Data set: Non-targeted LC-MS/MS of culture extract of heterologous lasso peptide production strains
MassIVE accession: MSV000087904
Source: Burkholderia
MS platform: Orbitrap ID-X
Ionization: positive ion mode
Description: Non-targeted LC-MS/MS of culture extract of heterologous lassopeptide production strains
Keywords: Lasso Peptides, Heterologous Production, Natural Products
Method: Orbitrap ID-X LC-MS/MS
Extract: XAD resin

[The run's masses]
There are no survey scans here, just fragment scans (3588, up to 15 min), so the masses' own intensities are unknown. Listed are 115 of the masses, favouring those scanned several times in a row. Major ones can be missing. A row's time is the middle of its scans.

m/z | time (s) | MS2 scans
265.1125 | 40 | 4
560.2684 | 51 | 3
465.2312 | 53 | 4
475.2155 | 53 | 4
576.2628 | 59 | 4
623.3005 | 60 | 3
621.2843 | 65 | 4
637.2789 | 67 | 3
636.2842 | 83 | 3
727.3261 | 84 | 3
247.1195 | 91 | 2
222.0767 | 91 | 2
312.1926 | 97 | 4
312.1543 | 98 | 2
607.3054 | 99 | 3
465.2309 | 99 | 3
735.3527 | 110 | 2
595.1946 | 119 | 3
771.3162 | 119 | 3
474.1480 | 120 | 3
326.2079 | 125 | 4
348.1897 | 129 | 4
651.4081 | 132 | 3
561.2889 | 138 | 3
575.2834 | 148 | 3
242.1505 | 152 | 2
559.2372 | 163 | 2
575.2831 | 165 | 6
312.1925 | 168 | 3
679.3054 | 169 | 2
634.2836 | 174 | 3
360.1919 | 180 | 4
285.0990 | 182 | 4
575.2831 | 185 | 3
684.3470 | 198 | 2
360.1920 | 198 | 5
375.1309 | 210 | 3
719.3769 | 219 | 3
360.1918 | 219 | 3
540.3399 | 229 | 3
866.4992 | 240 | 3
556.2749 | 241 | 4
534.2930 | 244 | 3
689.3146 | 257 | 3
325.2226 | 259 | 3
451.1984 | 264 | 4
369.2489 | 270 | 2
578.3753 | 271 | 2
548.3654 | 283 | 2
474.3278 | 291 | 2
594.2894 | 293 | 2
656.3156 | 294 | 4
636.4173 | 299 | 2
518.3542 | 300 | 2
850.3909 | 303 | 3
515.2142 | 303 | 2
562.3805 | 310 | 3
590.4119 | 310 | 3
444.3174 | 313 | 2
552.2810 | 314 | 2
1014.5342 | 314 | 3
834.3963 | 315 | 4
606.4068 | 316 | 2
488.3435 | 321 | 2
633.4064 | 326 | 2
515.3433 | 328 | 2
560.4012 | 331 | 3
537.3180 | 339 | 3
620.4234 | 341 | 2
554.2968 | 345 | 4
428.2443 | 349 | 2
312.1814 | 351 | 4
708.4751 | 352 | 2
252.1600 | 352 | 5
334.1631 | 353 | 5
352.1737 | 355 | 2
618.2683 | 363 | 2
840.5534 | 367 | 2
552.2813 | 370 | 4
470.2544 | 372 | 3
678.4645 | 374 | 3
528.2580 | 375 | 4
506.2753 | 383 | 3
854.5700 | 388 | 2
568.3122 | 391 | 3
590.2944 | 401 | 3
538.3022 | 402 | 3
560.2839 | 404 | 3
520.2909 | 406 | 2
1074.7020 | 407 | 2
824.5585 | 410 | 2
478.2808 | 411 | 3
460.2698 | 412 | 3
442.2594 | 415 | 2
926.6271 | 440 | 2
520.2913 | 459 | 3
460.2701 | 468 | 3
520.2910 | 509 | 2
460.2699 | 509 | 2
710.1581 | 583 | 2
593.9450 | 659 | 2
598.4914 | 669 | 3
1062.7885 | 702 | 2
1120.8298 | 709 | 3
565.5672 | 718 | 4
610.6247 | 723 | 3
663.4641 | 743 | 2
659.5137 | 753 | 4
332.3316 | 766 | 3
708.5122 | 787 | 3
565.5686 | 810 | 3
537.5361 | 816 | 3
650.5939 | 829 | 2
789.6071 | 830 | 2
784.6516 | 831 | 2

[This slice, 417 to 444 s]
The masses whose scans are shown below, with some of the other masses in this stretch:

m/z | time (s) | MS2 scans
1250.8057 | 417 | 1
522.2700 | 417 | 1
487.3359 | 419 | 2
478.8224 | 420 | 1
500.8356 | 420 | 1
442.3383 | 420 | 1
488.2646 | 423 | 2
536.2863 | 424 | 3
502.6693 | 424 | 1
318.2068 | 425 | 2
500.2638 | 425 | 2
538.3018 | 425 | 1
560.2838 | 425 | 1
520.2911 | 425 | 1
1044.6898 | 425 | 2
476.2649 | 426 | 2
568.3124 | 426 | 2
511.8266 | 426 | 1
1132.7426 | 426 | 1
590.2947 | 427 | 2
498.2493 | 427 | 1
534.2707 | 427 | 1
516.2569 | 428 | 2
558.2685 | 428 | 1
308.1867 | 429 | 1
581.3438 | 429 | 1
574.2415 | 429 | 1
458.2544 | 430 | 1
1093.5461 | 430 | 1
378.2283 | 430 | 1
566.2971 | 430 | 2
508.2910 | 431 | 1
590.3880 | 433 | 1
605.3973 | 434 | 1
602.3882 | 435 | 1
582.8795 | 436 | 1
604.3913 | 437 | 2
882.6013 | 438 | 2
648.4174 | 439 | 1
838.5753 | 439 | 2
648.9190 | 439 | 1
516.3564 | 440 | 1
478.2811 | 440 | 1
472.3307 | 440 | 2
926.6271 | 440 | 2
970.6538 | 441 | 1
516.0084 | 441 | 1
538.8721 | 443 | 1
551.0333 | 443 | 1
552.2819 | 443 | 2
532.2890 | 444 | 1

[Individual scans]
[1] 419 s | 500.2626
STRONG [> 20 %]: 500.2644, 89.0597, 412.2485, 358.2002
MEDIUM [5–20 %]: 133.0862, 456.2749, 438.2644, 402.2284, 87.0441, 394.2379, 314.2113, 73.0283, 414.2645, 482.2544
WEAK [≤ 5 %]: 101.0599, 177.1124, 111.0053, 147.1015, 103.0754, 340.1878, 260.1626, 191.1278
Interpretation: C26H39NNaO7+; most likely C26H39NO7 as [M+Na]+. No structure assigned. This scan alone may not settle the call. (p = 0.81).
Peak formulas, by exact mass: 73.0283 C3H5O2+; 87.0441 C4H7O2+; 101.0599 C5H9O2+; 103.0754 C5H11O2+; 111.0053 C3H4NaO3+; 147.1015 C7H15O3+; 191.1278 C9H19O4+; 260.1626 C14H23NNaO2+; 314.2113 C20H28NO2+; 340.1878 C19H27NNaO3+; 394.2379 C25H32NO3+; 402.2284 C23H32NO5+ (C3H7NaO2 lost); 412.2485 C25H34NO4+; 414.2645 C25H36NO4+ (CH3NaO3 lost); 500.2644 C26H39NNaO7+ (precursor)

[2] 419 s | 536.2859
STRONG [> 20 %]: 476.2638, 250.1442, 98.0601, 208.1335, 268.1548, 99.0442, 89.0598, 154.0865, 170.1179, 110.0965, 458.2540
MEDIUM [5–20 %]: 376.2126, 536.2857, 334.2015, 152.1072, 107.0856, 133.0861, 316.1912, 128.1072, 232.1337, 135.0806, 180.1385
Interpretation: Ion formula C28H42NO9+; adduct and structure open. (p = 1.00).
Peak formulas, by exact mass: 89.0598 C4H9O2+; 98.0601 C5H8NO+; 99.0442 C5H7O2+; 107.0856 C8H11+; 110.0965 C7H12N+; 128.1072 C7H14NO+; 135.0806 C9H11O+; 152.1072 C9H14NO+; 154.0865 C8H12NO2+; 170.1179 C9H16NO2+; 180.1385 C11H18NO+; 208.1335 C12H18NO2+; 232.1337 C14H18NO2+; 250.1442 C14H20NO3+; 268.1548 C14H22NO4+; 316.1912 C19H26NO3+; 334.2015 C19H28NO4+; 376.2126 C21H30NO5+; 458.2540 C26H36NO6+ (C2H6O3 lost); 476.2638 C26H38NO7+ (C2H4O2 lost); 536.2857 C28H42NO9+ (precursor)

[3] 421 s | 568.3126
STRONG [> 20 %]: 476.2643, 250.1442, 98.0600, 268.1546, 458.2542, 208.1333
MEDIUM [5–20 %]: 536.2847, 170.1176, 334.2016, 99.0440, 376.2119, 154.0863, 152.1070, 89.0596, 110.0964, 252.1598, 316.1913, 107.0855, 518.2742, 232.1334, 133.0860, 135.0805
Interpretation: C29H46NO10+; most likely C29H45NO10 as [M+H]+. No structure assigned. (p = 0.85).
Peak formulas, by exact mass: 89.0596 C4H9O2+; 98.0600 C5H8NO+; 99.0440 C5H7O2+; 107.0855 C8H11+; 110.0964 C7H12N+; 135.0805 C9H11O+; 152.1070 C9H14NO+; 154.0863 C8H12NO2+; 170.1176 C9H16NO2+; 208.1333 C12H18NO2+; 232.1334 C14H18NO2+; 250.1442 C14H20NO3+; 252.1598 C14H22NO3+; 268.1546 C14H22NO4+; 316.1913 C19H26NO3+; 334.2016 C19H28NO4+; 376.2119 C21H30NO5+; 458.2542 C26H36NO6+; 476.2643 C26H38NO7+ (C3H8O3 lost); 518.2742 C28H40NO8+; 536.2847 C28H42NO9+ (CH4O lost)

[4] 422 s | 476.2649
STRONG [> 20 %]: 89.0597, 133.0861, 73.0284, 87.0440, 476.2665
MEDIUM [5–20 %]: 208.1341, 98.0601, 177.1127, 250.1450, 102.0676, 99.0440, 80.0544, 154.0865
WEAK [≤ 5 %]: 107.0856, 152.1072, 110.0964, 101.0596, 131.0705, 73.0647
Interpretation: Best ion formula, uncertain: C26H38NO7+. (p = 0.72).
Peak formulas, by exact mass: 73.0284 C3H5O2+; 87.0440 C4H7O2+; 98.0601 C5H8NO+; 99.0440 C5H7O2+; 107.0856 C8H11+; 152.1072 C9H14NO+; 154.0865 C8H12NO2+; 208.1341 C12H18NO2+; 476.2665 C26H38NO7+ (precursor)

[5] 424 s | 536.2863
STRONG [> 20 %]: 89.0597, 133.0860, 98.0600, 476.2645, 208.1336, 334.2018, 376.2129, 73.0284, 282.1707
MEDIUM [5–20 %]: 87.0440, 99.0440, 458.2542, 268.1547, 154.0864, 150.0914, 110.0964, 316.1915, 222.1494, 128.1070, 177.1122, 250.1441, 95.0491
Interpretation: Ion formula C28H42NO9+; adduct and structure open. (p = 1.00).
Peak formulas, by exact mass: 73.0284 C3H5O2+; 87.0440 C4H7O2+; 89.0597 C4H9O2+; 95.0491 C6H7O+; 98.0600 C5H8NO+; 99.0440 C5H7O2+; 110.0964 C7H12N+; 128.1070 C7H14NO+; 150.0914 C9H12NO+; 154.0864 C8H12NO2+; 177.1122 C8H17O4+; 208.1336 C12H18NO2+; 222.1494 C13H20NO2+; 250.1441 C14H20NO3+; 268.1547 C14H22NO4+; 282.1707 C15H24NO4+; 316.1915 C19H26NO3+; 334.2018 C19H28NO4+; 376.2129 C21H30NO5+; 458.2542 C26H36NO6+ (C2H6O3 lost); 476.2645 C26H38NO7+ (C2H4O2 lost)

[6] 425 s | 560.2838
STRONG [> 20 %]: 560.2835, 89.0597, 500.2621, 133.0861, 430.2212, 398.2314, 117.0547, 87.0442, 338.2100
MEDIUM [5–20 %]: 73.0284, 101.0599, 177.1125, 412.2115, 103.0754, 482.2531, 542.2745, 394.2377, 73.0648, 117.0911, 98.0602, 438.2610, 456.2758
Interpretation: C28H43NNaO9+; most likely C28H43NO9 as [M+Na]+. No structure assigned. This scan alone may not settle the call. (p = 0.92).
Chance of each structure for C28H43NO9 [M+Na]+: CCC(=O)OC(C)C=CC(=O)NC1CC(C)C(CC=C(C)C=CC2OC(C)(O)C(O)C3(CO3)C2O)OC1C (12%); CC(=O)OC(C)C=CC(=O)NC1CC(C)C(CC=C(C)C=CC2CC(O)(CO)CC(CC(=O)O)O2)OC1C (in silico) (7%); CC(=O)OC(C)C=CC(=O)NC1CC(C)C(CC=C(C)C=CC2CC(C)(O)CC(O)(CC(=O)O)O2)OC1C (4%); CC(=O)OC(C)C=CC(=O)NC1CC(C)C(CC=C(C)C=CC2OC(CC(=O)O)CC(CO)C2O)OC1C (3%); other (74%)
Peak formulas, by exact mass: 73.0284 C3H5O2+; 73.0648 C4H9O+; 87.0442 C4H7O2+; 89.0597 C4H9O2+; 98.0602 C5H8NO+; 101.0599 C5H9O2+; 103.0754 C5H11O2+; 117.0547 C5H9O3+; 117.0911 C6H13O2+; 177.1125 C8H17O4+; 338.2100 C20H29NNaO2+; 394.2377 C25H32NO3+; 398.2314 C22H33NNaO4+; 438.2610 C25H37NNaO4+; 456.2758 C27H38NO5+; 500.2621 C26H39NNaO7+ (C2H4O2 lost); 542.2745 C28H41NNaO8+ (H2O lost); 560.2835 C28H43NNaO9+ (precursor)

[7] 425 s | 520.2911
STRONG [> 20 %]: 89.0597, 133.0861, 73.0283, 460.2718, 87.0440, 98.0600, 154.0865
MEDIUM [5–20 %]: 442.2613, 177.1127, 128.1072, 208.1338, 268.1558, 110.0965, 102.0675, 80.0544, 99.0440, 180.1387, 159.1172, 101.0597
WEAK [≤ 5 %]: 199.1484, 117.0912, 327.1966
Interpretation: Tentatively Spliceostatin D, C=C1CC(CC(=O)O)OC(C=CC(C)=CCC2OC(C)C(NC(=O)C=CC(C)OC(C)=O)CC2C)C1O or a related isomer (C28H41NO8, [M+H]+). (p = 0.51).
Peak formulas, by exact mass: 73.0283 C3H5O2+; 87.0440 C4H7O2+; 98.0600 C5H8NO+; 99.0440 C5H7O2+; 101.0597 C5H9O2+; 110.0965 C7H12N+; 128.1072 C7H14NO+; 154.0865 C8H12NO2+; 159.1172 C12H15+; 180.1387 C11H18NO+; 208.1338 C12H18NO2+

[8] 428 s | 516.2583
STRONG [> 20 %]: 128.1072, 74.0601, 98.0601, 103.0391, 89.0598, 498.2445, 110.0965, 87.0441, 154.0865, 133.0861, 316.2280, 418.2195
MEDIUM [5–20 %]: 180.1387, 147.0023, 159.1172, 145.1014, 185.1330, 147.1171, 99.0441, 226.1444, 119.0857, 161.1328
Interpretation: Best ion formula, uncertain: C28H38NO8+. Another ion of the same compound would help confirm this. (p = 0.64).
Peak formulas, by exact mass: 74.0601 C3H8NO+; 87.0441 C4H7O2+; 98.0601 C5H8NO+; 99.0441 C5H7O2+; 103.0391 C4H7O3+; 110.0965 C7H12N+; 119.0857 C9H11+; 128.1072 C7H14NO+; 145.1014 C11H13+; 147.1171 C11H15+; 154.0865 C8H12NO2+; 159.1172 C12H15+; 161.1328 C12H17+; 180.1387 C11H18NO+; 185.1330 C14H17+; 226.1444 C12H20NO3+; 316.2280 C20H30NO2+

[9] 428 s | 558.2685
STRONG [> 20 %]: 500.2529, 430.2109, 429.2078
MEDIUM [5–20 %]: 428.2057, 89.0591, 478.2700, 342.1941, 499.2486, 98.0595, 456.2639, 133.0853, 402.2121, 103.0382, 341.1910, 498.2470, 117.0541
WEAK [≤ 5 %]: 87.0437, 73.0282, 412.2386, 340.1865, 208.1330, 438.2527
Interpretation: Ion formula C28H41NNaO9+; adduct and structure open. This scan alone may not settle the call.

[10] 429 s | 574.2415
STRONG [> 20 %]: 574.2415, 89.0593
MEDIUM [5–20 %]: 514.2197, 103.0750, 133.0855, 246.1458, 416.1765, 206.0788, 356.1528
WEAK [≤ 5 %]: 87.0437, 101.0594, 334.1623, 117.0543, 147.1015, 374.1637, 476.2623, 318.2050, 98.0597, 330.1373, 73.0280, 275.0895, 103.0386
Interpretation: Mass differences fit C2H4O2 to 514.2197, H3PO4 to 476.2623. Fragments with one fitting formula: 147.1015 C7H15O3+, 117.0543 C5H9O3+, 103.0750 C5H11O2+, 103.0386 C4H7O3+, 101.0594 C5H9O2+, 98.0597 C5H8NO+, 89.0593 C4H9O2+, 87.0437 C4H7O2+, 73.0280 C3H5O2+. Commonly read as 89.0593 (polyethylene glycol unit), though other structures fit. No formula scored well. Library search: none.

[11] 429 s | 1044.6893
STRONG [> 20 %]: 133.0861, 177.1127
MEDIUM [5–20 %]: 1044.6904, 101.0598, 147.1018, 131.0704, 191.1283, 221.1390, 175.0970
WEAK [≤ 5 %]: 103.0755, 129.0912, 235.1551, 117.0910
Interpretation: Fragments with one fitting formula: 147.1018 C7H15O3+, 131.0704 C6H11O3+, 101.0598 C5H9O2+. No formula scored well. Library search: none.

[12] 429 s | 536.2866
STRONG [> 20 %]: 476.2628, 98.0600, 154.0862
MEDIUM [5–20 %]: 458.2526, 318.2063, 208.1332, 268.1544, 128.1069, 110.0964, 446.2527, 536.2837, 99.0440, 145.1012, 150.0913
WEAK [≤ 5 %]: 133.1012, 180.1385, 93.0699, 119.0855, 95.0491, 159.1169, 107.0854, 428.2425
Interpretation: Ion formula C28H42NO9+; adduct and structure open. (p = 1.00).
Peak formulas, by exact mass: 93.0699 C7H9+; 95.0491 C6H7O+; 98.0600 C5H8NO+; 99.0440 C5H7O2+; 107.0854 C8H11+; 110.0964 C7H12N+; 119.0855 C9H11+; 128.1069 C7H14NO+; 145.1012 C11H13+; 150.0913 C9H12NO+; 154.0862 C8H12NO2+; 159.1169 C12H15+; 180.1385 C11H18NO+; 208.1332 C12H18NO2+; 268.1544 C14H22NO4+; 318.2063 C19H28NO3+; 446.2527 C25H36NO6+ (C3H6O3 lost); 458.2526 C26H36NO6+ (C2H6O3 lost); 536.2837 C28H42NO9+ (precursor)

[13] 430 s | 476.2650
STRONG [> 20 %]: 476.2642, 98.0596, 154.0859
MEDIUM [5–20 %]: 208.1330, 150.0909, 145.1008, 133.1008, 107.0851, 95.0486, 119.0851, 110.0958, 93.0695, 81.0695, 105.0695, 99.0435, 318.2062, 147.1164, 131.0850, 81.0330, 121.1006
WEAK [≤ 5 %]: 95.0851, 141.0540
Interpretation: Ion formula C26H38NO7+; adduct and structure open. (p = 0.94).
Peak formulas, by exact mass: 81.0330 C5H5O+; 81.0695 C6H9+; 93.0695 C7H9+; 95.0486 C6H7O+; 95.0851 C7H11+; 98.0596 C5H8NO+; 99.0435 C5H7O2+; 105.0695 C8H9+; 107.0851 C8H11+; 110.0958 C7H12N+; 119.0851 C9H11+; 121.1006 C9H13+; 131.0850 C10H11+; 141.0540 C7H9O3+; 145.1008 C11H13+; 147.1164 C11H15+; 150.0909 C9H12NO+; 154.0859 C8H12NO2+; 208.1330 C12H18NO2+; 318.2062 C19H28NO3+; 476.2642 C26H38NO7+ (precursor)

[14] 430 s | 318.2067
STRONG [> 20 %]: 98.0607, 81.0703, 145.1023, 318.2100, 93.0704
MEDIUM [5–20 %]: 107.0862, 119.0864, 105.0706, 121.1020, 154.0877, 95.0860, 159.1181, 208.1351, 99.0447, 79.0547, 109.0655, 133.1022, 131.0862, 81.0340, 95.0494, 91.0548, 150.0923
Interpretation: Ion formula C19H28NO3+; adduct and structure open. (p = 0.99).
Peak formulas, by exact mass: 79.0547 C6H7+; 81.0340 C5H5O+; 81.0703 C6H9+; 91.0548 C7H7+; 93.0704 C7H9+; 95.0494 C6H7O+; 95.0860 C7H11+; 98.0607 C5H8NO+; 99.0447 C5H7O2+; 105.0706 C8H9+; 107.0862 C8H11+; 109.0655 C7H9O+; 119.0864 C9H11+; 121.1020 C9H13+; 131.0862 C10H11+; 150.0923 C9H12NO+; 318.2100 C19H28NO3+ (precursor)

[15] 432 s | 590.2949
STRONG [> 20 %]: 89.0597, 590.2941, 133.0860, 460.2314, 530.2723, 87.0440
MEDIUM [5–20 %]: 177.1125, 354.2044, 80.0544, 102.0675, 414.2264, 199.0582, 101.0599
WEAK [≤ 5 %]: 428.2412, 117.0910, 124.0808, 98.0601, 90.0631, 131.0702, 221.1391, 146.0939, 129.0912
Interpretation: Comes out with scan 3, and the two masses fit one molecule, C29H45NO10, as [M+H]+ there and [M+Na]+ here. The ion is then C29H45NNaO10+.
Peak formulas, by exact mass: 87.0440 C4H7O2+; 89.0597 C4H9O2+; 101.0599 C5H9O2+; 177.1125 C8H17O4+; 199.0582 C7H12NaO5+; 354.2044 C20H29NNaO3+; 428.2412 C23H35NNaO5+; 460.2314 C23H35NNaO7+; 530.2723 C27H41NNaO8+ (C2H4O2 lost); 590.2941 C29H45NNaO10+ (precursor)

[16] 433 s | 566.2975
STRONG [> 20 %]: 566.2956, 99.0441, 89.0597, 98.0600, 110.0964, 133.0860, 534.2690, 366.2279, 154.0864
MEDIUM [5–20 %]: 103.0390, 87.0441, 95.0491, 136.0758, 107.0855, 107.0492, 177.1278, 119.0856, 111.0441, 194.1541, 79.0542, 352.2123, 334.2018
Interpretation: C29H44NO10+; most likely C29H43NO10 as [M+H]+. No structure assigned. (p = 0.95).
Peak formulas, by exact mass: 79.0542 C6H7+; 87.0441 C4H7O2+; 89.0597 C4H9O2+; 95.0491 C6H7O+; 98.0600 C5H8NO+; 99.0441 C5H7O2+; 103.0390 C4H7O3+; 107.0492 C7H7O+; 107.0855 C8H11+; 110.0964 C7H12N+; 111.0441 C6H7O2+; 119.0856 C9H11+; 136.0758 C8H10NO+; 154.0864 C8H12NO2+; 177.1278 C12H17O+; 194.1541 C12H20NO+; 334.2018 C19H28NO4+; 352.2123 C19H30NO5+; 366.2279 C20H32NO5+; 534.2690 C28H40NO9+ (CH4O lost); 566.2956 C29H44NO10+ (precursor)

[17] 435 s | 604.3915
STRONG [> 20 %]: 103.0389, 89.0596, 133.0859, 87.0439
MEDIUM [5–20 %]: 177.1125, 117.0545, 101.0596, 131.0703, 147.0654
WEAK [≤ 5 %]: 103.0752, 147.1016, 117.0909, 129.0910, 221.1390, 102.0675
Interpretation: C27H58NO13+; most likely C27H54O13 as [M+NH4]+. No structure assigned. (p = 0.97).
Chance of each structure for C27H54O13 [M+NH4]+: COCCOCCOCCOCCOCCOCCOCCOCCOCCOCCOCC(=O)OC(C)(C)C (10%); other (90%)
Peak formulas, by exact mass: 87.0439 C4H7O2+; 89.0596 C4H9O2+; 101.0596 C5H9O2+; 103.0389 C4H7O3+; 103.0752 C5H11O2+; 117.0545 C5H9O3+; 131.0703 C6H11O3+; 147.0654 C6H11O4+; 147.1016 C7H15O3+; 177.1125 C8H17O4+

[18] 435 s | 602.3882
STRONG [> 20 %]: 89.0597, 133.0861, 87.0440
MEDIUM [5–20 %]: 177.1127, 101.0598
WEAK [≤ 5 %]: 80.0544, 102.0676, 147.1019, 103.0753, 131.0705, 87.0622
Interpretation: Fragments with one fitting formula: 101.0598 C5H9O2+, 89.0597 C4H9O2+, 87.0440 C4H7O2+. Commonly read as 89.0597 (polyethylene glycol unit), though other structures fit. No formula scored well. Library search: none.

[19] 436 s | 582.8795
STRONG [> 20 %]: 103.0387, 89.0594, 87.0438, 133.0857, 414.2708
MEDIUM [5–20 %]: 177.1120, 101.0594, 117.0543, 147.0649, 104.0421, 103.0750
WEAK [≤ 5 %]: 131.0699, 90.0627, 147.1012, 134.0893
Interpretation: Fragments with one fitting formula: 117.0543 C5H9O3+, 103.0750 C5H11O2+, 103.0387 C4H7O3+, 101.0594 C5H9O2+, 89.0594 C4H9O2+, 87.0438 C4H7O2+. Commonly read as 89.0594 (polyethylene glycol unit), though other structures fit. No formula scored well. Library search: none.

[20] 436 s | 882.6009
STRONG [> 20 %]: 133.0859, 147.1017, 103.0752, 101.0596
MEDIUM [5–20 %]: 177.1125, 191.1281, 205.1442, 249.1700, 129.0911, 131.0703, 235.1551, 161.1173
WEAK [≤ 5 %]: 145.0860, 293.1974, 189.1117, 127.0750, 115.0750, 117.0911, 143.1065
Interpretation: Best ion formula, uncertain: C41H88NO18+. (p = 0.52).
Peak formulas, by exact mass: 101.0596 C5H9O2+; 103.0752 C5H11O2+; 129.0911 C7H13O2+; 131.0703 C6H11O3+; 145.0860 C7H13O3+; 147.1017 C7H15O3+; 161.1173 C8H17O3+; 177.1125 C8H17O4+; 191.1281 C9H19O4+; 205.1442 C10H21O4+; 249.1700 C12H25O5+

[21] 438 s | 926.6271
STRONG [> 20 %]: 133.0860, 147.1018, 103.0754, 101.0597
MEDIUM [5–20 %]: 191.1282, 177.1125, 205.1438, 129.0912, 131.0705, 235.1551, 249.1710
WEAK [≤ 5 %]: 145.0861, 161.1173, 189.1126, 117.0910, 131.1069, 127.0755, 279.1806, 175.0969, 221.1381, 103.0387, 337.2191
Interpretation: Fragments with one fitting formula: 147.1018 C7H15O3+, 131.0705 C6H11O3+, 129.0912 C7H13O2+, 103.0754 C5H11O2+, 101.0597 C5H9O2+. No formula scored well. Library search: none.

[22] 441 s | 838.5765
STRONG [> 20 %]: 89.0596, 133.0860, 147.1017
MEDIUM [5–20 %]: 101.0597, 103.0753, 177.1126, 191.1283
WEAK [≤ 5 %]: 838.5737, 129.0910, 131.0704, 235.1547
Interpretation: Fragments with one fitting formula: 147.1017 C7H15O3+, 103.0753 C5H11O2+, 101.0597 C5H9O2+, 89.0596 C4H9O2+. Commonly read as 89.0596 (polyethylene glycol unit), though other structures fit. No formula scored well. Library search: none.

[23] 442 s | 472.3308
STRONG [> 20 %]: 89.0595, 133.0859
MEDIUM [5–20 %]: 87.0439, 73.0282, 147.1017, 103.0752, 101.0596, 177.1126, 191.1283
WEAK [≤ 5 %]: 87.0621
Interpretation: Fragments with one fitting formula: 147.1017 C7H15O3+, 103.0752 C5H11O2+, 101.0596 C5H9O2+, 89.0595 C4H9O2+, 87.0439 C4H7O2+, 73.0282 C3H5O2+. Commonly read as 89.0595 (polyethylene glycol unit), though other structures fit. No formula scored well. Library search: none.

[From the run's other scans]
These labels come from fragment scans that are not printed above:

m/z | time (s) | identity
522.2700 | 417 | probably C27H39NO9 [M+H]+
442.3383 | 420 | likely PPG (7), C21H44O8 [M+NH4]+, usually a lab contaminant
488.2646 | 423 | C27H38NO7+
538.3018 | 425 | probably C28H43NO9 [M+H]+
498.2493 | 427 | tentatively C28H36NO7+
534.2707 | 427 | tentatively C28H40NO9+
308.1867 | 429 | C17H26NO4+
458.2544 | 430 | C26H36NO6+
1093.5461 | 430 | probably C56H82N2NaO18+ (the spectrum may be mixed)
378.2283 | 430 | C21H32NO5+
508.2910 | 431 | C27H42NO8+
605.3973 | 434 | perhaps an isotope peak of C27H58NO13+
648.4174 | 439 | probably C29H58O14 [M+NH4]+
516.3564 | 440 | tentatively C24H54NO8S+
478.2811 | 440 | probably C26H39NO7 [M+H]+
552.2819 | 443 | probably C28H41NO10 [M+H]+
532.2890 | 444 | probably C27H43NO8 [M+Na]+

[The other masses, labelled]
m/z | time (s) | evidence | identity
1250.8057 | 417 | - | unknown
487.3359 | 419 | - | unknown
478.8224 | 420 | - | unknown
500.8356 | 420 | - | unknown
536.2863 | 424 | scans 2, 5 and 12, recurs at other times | C28H42NO9+ (perhaps background, or a peak's tail)
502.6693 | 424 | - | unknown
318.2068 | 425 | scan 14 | C19H28NO3+
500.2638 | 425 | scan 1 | probably C26H39NO7 [M+Na]+
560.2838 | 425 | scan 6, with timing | probably [M+Na]+ of the molecule that gives 538.3018 (C28H43NO9)
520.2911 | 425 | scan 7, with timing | tentatively Spliceostatin D or an isomer, C28H41NO8 [M+H]+, though it may just be [M+H-H2O]+ of the molecule that gives 538.3018 (C28H43NO9)
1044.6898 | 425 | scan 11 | unknown
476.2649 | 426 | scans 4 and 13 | tentatively C26H38NO7+
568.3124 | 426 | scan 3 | probably C29H45NO10 [M+H]+
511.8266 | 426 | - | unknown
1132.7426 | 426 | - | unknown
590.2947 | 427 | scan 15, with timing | probably [M+Na]+ of the molecule that gives 568.3124 (C29H45NO10)
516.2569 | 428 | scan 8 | tentatively C28H38NO8+
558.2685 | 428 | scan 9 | probably C28H41NNaO9+
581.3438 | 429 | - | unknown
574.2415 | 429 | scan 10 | unknown
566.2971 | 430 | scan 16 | probably C29H43NO10 [M+H]+
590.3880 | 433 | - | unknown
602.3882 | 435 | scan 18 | unknown
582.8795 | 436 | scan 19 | unknown
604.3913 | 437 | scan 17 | probably C27H54O13 [M+NH4]+
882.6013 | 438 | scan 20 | tentatively C41H88NO18+, in a PEG-type series, so probably a contaminant
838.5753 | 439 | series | probably an ethoxylated polymer, in a series 44.026 Da apart in neutral mass
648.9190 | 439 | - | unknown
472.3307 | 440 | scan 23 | unknown
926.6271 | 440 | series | probably an ethoxylated polymer, in a series 44.026 Da apart in neutral mass
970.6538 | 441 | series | probably an ethoxylated polymer, in a series 44.026 Da apart in neutral mass
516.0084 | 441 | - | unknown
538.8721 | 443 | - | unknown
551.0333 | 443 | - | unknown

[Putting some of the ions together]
- At 425 s, 2 masses probably come from one molecule, C28H43NO9: 538.3018 [M+H]+ and 560.2838 [M+Na]+.
- At 426 s, 2 masses probably come from one molecule, C29H45NO10: 568.3124 [M+H]+ and 590.2947 [M+Na]+.